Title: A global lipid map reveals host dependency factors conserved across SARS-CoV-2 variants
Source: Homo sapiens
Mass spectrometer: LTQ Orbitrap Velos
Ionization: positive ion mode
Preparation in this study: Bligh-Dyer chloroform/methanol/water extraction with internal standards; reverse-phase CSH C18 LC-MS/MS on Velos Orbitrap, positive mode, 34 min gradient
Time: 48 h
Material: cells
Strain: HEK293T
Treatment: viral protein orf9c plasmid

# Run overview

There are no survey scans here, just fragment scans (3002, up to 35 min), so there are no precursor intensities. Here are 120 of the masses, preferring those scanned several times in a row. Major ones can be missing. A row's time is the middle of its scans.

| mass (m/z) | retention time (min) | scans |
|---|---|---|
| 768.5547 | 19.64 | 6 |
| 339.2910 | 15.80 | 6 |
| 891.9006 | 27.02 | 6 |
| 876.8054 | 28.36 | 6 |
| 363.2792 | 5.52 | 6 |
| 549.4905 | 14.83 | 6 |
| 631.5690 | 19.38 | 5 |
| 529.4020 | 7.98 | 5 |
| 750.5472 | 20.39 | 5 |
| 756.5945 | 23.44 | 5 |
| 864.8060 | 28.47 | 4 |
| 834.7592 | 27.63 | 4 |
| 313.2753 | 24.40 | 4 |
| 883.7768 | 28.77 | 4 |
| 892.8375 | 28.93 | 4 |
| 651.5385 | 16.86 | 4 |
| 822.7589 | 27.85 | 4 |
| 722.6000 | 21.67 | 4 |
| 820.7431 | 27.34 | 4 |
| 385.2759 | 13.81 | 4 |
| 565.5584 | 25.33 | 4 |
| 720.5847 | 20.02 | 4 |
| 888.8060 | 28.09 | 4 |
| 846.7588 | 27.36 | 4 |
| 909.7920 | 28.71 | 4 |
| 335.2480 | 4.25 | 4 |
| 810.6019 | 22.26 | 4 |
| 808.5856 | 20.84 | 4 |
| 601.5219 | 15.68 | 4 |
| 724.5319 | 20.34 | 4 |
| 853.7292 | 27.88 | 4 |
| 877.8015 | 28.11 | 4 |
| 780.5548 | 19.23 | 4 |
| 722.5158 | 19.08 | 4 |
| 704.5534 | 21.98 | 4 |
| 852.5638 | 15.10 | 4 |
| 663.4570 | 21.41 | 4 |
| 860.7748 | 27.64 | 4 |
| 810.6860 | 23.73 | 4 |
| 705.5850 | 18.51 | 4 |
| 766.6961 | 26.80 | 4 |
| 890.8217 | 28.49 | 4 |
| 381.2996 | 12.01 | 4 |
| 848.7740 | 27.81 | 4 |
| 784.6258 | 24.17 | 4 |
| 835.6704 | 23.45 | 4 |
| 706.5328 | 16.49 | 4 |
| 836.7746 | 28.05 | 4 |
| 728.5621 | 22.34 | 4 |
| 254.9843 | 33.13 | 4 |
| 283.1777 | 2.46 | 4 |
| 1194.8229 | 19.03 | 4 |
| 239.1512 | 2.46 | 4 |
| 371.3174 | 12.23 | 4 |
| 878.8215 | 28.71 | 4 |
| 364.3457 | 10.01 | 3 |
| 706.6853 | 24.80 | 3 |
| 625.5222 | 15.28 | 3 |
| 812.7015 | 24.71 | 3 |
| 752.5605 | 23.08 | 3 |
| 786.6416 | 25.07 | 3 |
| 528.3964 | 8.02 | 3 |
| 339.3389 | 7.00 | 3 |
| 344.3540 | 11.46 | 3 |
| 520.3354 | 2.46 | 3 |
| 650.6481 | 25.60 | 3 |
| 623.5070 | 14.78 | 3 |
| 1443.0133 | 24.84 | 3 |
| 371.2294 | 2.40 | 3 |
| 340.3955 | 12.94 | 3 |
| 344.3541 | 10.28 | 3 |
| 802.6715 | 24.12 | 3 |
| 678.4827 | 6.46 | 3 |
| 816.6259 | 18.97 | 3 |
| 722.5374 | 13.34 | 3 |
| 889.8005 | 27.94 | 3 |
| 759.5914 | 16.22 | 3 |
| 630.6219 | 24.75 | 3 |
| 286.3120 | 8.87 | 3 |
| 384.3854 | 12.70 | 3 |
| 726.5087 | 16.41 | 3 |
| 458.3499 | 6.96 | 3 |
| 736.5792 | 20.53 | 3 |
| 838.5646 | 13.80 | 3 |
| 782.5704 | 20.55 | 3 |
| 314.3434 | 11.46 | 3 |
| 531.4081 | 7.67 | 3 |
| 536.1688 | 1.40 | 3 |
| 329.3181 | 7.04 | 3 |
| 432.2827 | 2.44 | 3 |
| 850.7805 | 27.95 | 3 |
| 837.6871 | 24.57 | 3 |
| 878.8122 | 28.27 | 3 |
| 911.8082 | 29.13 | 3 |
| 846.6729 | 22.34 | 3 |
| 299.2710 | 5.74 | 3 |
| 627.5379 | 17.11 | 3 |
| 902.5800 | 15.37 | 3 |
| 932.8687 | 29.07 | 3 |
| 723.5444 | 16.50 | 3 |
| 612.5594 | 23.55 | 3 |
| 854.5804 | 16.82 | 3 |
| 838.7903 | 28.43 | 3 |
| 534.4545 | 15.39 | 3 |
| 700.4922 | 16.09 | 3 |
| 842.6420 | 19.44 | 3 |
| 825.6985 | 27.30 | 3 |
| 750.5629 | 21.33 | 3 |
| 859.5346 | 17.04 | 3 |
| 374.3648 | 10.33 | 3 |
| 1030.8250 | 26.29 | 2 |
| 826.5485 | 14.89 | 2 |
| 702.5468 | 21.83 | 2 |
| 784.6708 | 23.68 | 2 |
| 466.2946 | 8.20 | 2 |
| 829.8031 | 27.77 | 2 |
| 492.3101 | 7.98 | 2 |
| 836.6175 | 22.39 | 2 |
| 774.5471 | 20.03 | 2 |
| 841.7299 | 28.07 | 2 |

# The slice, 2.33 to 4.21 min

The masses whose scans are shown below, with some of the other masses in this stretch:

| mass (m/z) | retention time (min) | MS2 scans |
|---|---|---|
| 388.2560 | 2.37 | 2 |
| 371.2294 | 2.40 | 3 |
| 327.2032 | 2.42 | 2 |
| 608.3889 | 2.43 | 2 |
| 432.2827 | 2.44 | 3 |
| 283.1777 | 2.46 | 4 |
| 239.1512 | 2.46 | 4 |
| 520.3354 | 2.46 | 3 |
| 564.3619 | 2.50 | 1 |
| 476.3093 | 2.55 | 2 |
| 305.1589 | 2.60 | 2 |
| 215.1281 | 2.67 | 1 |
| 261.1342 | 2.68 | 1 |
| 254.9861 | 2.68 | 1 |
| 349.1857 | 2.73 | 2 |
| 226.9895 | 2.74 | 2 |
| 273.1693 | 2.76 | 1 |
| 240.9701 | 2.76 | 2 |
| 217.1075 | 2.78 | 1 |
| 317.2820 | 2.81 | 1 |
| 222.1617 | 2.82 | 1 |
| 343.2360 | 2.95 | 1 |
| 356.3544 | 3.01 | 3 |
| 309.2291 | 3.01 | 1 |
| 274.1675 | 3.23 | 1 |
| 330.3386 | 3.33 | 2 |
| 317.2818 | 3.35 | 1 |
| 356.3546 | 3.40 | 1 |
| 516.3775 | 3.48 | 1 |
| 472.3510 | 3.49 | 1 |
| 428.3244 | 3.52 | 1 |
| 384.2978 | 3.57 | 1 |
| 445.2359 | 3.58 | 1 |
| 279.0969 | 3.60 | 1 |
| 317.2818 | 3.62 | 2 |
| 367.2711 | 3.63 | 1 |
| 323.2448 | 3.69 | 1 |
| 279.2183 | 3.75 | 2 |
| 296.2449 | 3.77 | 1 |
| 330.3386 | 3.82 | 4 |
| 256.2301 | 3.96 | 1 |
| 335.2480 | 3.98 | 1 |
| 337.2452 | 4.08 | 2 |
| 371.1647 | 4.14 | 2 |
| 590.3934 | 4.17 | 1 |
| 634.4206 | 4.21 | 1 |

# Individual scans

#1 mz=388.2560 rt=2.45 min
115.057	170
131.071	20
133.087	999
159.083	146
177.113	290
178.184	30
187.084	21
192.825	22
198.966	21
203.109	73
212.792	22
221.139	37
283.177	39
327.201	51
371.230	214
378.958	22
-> Likely Octaethylene glycol, OCCOCCOCCOCCOCCOCCOCCOCCO (C16H34O9, [M+NH4]+). A better scan would help confirm this.
Candidates for C16H34O9 [M+NH4]+, with the chance of each: Octaethylene glycol, OCCOCCOCCOCCOCCOCCOCCOCCO 0.72 | none of these 0.28
Fragment ions: 371.230 = C16H35O9+ loss of NH3 | 177.113 = C8H17O4+ (*CCOCCOCCOCCO) | 133.087 = C6H13O3+ (*CCOCCOCCO)

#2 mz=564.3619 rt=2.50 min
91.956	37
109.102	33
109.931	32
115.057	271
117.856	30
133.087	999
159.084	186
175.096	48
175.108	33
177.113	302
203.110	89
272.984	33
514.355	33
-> Likely dodecaethylene glycol, OCCOCCOCCOCCOCCOCCOCCOCCOCCOCCOCCOCCO (C24H50O13, [M+NH4]+). Class: Organooxygen compounds.
Candidates for C24H50O13 [M+NH4]+, with the chance of each: dodecaethylene glycol, OCCOCCOCCOCCOCCOCCOCCOCCOCCOCCOCCOCCO 0.74 | none of these 0.26
Fragment ions: 177.113 = C8H17O4+ (*CCOCCOCCOCCO) | 133.087 = C6H13O3+ (*CCOCCOCCO)

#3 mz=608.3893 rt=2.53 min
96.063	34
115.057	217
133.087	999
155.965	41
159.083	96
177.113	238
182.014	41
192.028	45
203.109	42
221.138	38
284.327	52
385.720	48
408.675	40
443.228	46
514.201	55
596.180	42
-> Likely HO-PEG13-OH, OCCOCCOCCOCCOCCOCCOCCOCCOCCOCCOCCOCCOCCO (C26H54O14, [M+NH4]+). A better scan would help confirm this.
Candidates for C26H54O14 [M+NH4]+, with the chance of each: HO-PEG13-OH, OCCOCCOCCOCCOCCOCCOCCOCCOCCOCCOCCOCCOCCO 0.73 | none of these 0.27
Fragment ions: 177.113 = C8H17O4+ (*CCOCCOCCOCCO) | 133.087 = C6H13O3+ (*CCOCCOCCO)

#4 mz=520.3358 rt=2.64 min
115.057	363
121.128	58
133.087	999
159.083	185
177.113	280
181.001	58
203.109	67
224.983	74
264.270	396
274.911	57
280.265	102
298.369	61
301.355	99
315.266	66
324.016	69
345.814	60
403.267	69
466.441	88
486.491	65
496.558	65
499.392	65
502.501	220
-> The ion is C22H50NO12+. A better scan would help confirm this.
Fragment ions: 280.265 = C18H34NO+ | 264.270 = C18H34N+ | 177.113 = C8H17O4+ | 133.087 = C6H13O3+

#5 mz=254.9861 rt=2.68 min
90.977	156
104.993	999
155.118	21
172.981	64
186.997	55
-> Likely salt cluster ion: C5H7O6Na4+.

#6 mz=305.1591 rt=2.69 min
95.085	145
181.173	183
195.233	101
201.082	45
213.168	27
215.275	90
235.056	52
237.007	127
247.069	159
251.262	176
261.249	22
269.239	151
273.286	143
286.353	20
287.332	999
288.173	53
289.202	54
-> Ion formula probably C12H26NaO7+. Another ion of the same compound would help confirm this. Much of the strong signal is not assigned to this ion.

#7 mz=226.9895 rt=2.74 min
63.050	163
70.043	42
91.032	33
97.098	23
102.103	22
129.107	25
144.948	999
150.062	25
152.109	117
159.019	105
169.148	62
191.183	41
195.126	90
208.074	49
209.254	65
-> Likely inorganic or metal-containing ion. A better scan would help confirm this.

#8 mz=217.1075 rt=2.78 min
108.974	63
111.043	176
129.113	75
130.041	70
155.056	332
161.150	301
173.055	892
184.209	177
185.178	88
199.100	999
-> Ion formula probably C10H17O5+. A better scan would help confirm this. Much of the strong signal is not assigned to this ion.

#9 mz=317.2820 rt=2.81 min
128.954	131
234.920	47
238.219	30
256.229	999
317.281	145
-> Ion formula probably C17H37N2O3+. A better scan would help confirm this.
Fragment ions: 317.281 = C17H37N2O3+ (precursor) | 256.229 = C15H30NO2+ loss of C2H7NO

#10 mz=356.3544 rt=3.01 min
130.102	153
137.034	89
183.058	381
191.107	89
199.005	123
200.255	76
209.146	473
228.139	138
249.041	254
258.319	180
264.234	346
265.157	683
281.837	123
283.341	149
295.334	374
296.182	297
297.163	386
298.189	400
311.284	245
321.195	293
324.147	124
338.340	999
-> Ion formula probably C22H46NO2+. Much of the strong signal is not assigned to this ion.

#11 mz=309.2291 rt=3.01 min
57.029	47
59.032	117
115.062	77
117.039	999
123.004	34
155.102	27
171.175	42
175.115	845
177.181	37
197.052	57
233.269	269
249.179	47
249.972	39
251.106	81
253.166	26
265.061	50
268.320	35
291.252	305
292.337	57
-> Ion formula probably C15H33O6+. A better scan would help confirm this. Much of the strong signal is not assigned to this ion.

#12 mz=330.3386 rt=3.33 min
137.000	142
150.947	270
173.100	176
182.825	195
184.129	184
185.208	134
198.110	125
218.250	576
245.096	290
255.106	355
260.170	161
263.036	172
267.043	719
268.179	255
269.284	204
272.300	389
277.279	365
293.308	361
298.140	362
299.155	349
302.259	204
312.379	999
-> Ion formula probably C20H44NO2+. Much of the strong signal is not assigned to this ion.

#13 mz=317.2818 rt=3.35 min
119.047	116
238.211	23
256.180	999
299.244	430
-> The ion is C17H37N2O3+. A better scan would help confirm this. Much of the strong signal is not assigned to this ion.

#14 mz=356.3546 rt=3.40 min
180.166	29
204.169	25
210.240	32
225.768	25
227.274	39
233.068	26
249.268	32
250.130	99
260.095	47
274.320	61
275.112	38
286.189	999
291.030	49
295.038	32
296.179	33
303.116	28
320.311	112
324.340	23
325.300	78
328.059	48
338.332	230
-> Ion formula probably C22H46NO2+. A better scan would help confirm this. Much of the strong signal is not assigned to this ion.

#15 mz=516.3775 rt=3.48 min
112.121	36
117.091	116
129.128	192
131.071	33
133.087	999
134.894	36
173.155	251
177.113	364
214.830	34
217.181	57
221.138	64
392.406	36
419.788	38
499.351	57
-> Tentatively CCCCCCOCCOCCOCCOCCOCCOCCOCCOCCOCCO (C24H50O10, [M+NH4]+). Class: Organooxygen compounds.
Candidates for C24H50O10 [M+NH4]+, with the chance of each: CCCCCCOCCOCCOCCOCCOCCOCCOCCOCCOCCO 0.62 | CCC(C)CCOCCOCCOCCOCCOCCOCCOCCOCCOCCO (in silico) 0.03 | none of these 0.35
Fragment ions: 499.351 = C24H51O10+ loss of NH3 | 217.181 = C12H25O3+ | 177.113 = C8H17O4+ | 173.155 = C10H21O2+ | 133.087 = C6H13O3+ | 129.128 = C8H17O+ | 117.091 = C6H13O2+

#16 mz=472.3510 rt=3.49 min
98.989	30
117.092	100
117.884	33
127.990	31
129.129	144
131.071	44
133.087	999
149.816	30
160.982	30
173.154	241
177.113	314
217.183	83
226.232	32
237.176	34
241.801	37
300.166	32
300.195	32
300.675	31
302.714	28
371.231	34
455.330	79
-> Tentatively CCCCCCOCCOCCOCCOCCOCCOCCOCCOCCO (C22H46O9, [M+NH4]+). Class: Organooxygen compounds.
Candidates for C22H46O9 [M+NH4]+, with the chance of each: CCCCCCOCCOCCOCCOCCOCCOCCOCCOCCO 0.64 | CCC(C)CCOCCOCCOCCOCCOCCOCCOCCOCCO 0.08 | none of these 0.28
Fragment ions: 177.113 = C8H17O4+ | 173.154 = C10H21O2+ | 133.087 = C6H13O3+ | 131.071 = C6H11O3+ | 129.129 = C8H17O+ | 117.092 = C6H13O2+

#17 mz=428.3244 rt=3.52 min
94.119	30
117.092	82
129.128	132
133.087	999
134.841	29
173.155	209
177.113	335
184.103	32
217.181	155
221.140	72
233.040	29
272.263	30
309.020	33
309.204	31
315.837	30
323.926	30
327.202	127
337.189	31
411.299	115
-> Tentatively CCCCCCOCCOCCOCCOCCOCCOCCOCCO (C20H42O8, [M+NH4]+). Class: Organooxygen compounds.
Candidates for C20H42O8 [M+NH4]+, with the chance of each: CCCCCCOCCOCCOCCOCCOCCOCCOCCO 0.51 | CCC(C)CCOCCOCCOCCOCCOCCOCCOCCO 0.10 | CC(C)(C)CCOCCOCCOCCOCCOCCOCCOCCO 0.06 | CCCC(C)COCCOCCOCCOCCOCCOCCOCCO 0.03 | none of these 0.30
Fragment ions: 221.140 = C10H21O5+ | 217.181 = C12H25O3+ | 177.113 = C8H17O4+ | 173.155 = C10H21O2+ | 133.087 = C6H13O3+ | 129.128 = C8H17O+ | 117.092 = C6H13O2+

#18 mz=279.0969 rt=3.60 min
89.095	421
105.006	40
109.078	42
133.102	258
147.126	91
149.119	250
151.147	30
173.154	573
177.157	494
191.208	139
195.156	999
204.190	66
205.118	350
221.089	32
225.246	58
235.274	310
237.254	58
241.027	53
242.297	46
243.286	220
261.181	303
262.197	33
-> No formula scored well. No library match.

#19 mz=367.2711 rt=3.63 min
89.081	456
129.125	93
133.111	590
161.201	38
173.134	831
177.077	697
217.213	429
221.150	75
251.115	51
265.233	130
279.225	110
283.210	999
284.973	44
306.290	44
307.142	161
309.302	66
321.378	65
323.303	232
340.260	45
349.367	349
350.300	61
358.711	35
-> The ion is C18H39O7+. A better scan would help confirm this.

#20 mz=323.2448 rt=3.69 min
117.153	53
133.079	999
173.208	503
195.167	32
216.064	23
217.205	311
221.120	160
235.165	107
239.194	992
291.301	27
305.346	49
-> The ion is C16H35O6+. A better scan would help confirm this. Much of the strong signal is not assigned to this ion.

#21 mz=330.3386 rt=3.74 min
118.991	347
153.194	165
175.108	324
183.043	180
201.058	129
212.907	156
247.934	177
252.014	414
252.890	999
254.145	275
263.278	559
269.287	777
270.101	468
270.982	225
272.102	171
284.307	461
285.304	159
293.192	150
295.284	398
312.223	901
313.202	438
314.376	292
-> Ion formula probably C20H44NO2+. Much of the strong signal is not assigned to this ion.

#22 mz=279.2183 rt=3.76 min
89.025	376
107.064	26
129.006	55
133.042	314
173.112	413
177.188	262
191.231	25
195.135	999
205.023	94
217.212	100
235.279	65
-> The ion is C14H31O5+. A better scan would help confirm this. Much of the strong signal is not assigned to this ion.

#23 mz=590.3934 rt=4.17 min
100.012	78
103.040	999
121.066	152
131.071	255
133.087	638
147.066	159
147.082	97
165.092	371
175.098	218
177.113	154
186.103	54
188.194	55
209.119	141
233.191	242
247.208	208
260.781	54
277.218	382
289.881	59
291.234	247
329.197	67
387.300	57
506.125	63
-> Ion C30H56NO10+, likely [M+NH4]+ of C30H52O10; structure open. Class: Benzene and substituted derivatives.
Candidates for C30H52O10 [M+NH4]+, with the chance of each: CC(C)(C)CC(C)(C)c1ccc(OCCOCCOCCOCCOCCOCCOCCOCC(=O)O)cc1 (in silico) 0.20 | CCCCCCCCc1ccc(OCCOCCOCCOCCOCCOCCOCCOCC(=O)O)cc1 0.08 | none of these 0.72
Fragment ions: 329.197 = C17H29O6+ | 291.234 = C19H31O2+ | 277.218 = C18H29O2+ | 233.191 = C16H25O+ | 209.119 = C12H17O3+ | 177.113 = C8H17O4+ | 175.098 = C8H15O4+ | 165.092 = C10H13O2+ | 147.082 = C10H11O+ | 147.066 = C6H11O4+ | 133.087 = C6H13O3+ | 131.071 = C6H11O3+ | 121.066 = C8H9O+ | 103.040 = C4H7O3+

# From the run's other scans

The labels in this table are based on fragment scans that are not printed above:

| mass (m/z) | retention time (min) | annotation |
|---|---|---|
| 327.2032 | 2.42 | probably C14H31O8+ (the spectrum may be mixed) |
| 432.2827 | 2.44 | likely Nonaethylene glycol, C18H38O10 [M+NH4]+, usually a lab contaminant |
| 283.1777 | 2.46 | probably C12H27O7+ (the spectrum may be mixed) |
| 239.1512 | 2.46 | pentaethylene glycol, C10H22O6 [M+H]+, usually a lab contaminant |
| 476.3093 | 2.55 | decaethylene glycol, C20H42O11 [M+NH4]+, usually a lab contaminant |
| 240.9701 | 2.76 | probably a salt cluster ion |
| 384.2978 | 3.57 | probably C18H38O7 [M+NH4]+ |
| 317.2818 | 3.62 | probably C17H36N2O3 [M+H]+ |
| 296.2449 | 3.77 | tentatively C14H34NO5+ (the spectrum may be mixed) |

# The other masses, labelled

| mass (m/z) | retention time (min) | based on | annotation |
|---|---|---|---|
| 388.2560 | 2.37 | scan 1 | likely Octaethylene glycol, C16H34O9 [M+NH4]+, usually a lab contaminant |
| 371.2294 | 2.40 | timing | probably [M+H]+ of the molecule that gives 388.2560 (likely Octaethylene glycol), usually a lab contaminant |
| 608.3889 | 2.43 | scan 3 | likely HO-PEG13-OH, C26H54O14 [M+NH4]+, usually a lab contaminant |
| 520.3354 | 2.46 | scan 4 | probably C22H50NO12+, in a PEG-type series, so probably a contaminant |
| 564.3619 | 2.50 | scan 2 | likely dodecaethylene glycol, C24H50O13 [M+NH4]+, usually a lab contaminant |
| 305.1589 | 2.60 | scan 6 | tentatively C12H26NaO7+ (the spectrum may be mixed) |
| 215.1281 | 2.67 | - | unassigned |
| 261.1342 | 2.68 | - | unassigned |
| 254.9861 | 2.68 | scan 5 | probably a salt cluster ion |
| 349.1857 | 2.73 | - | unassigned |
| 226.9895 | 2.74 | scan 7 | probably an inorganic or metal-containing ion |
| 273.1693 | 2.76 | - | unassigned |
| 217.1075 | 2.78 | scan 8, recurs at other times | tentatively C10H17O5+ (the spectrum may be mixed) (perhaps background, or a peak's tail) |
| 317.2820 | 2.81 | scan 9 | tentatively C17H37N2O3+ |
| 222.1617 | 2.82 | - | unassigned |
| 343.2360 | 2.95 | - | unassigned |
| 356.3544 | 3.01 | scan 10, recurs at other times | tentatively C22H46NO2+ (the spectrum may be mixed) (perhaps background, or a peak's tail) |
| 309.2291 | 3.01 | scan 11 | tentatively C15H33O6+ (the spectrum may be mixed) |
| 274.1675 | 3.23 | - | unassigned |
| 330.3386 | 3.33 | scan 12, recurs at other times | tentatively C20H44NO2+ (the spectrum may be mixed) (perhaps background, or a peak's tail) |
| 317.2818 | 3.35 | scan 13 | probably C17H37N2O3+ (the spectrum may be mixed) |
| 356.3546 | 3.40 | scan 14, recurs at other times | tentatively C22H46NO2+ (the spectrum may be mixed) (perhaps background, or a peak's tail) |
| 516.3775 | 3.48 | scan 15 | tentatively CCCCCCOCCOCCOCCOCCOCCOCCOCCOCCOCCO, C24H50O10 [M+NH4]+, usually a lab contaminant |
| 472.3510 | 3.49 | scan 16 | tentatively CCCCCCOCCOCCOCCOCCOCCOCCOCCOCCO, C22H46O9 [M+NH4]+, usually a lab contaminant |
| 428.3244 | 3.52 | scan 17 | tentatively CCCCCCOCCOCCOCCOCCOCCOCCOCCO, C20H42O8 [M+NH4]+, usually a lab contaminant |
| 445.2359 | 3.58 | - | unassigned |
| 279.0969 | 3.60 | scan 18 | unassigned |
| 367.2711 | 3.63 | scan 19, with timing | probably [M+H]+ of the molecule that gives 384.2978 (C18H38O7) |
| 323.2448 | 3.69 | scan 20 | probably C16H35O6+ (the spectrum may be mixed) |
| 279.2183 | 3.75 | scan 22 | probably C14H31O5+ (the spectrum may be mixed) |
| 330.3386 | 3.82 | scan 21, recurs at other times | tentatively C20H44NO2+ (the spectrum may be mixed) (perhaps background, or a peak's tail) |
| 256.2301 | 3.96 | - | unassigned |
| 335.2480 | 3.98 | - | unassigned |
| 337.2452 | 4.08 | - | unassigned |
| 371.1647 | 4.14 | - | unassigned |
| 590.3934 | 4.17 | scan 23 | probably C30H52O10 [M+NH4]+ |
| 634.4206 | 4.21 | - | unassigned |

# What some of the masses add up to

- At 2.37 min, 2 masses probably come from one molecule, likely Octaethylene glycol (C16H34O9), usually a lab contaminant: 388.2560 [M+NH4]+ and 371.2294 [M+H]+.
- At 3.57 min, 2 masses probably come from one molecule, C18H38O7: 384.2978 [M+NH4]+ and 367.2711 [M+H]+.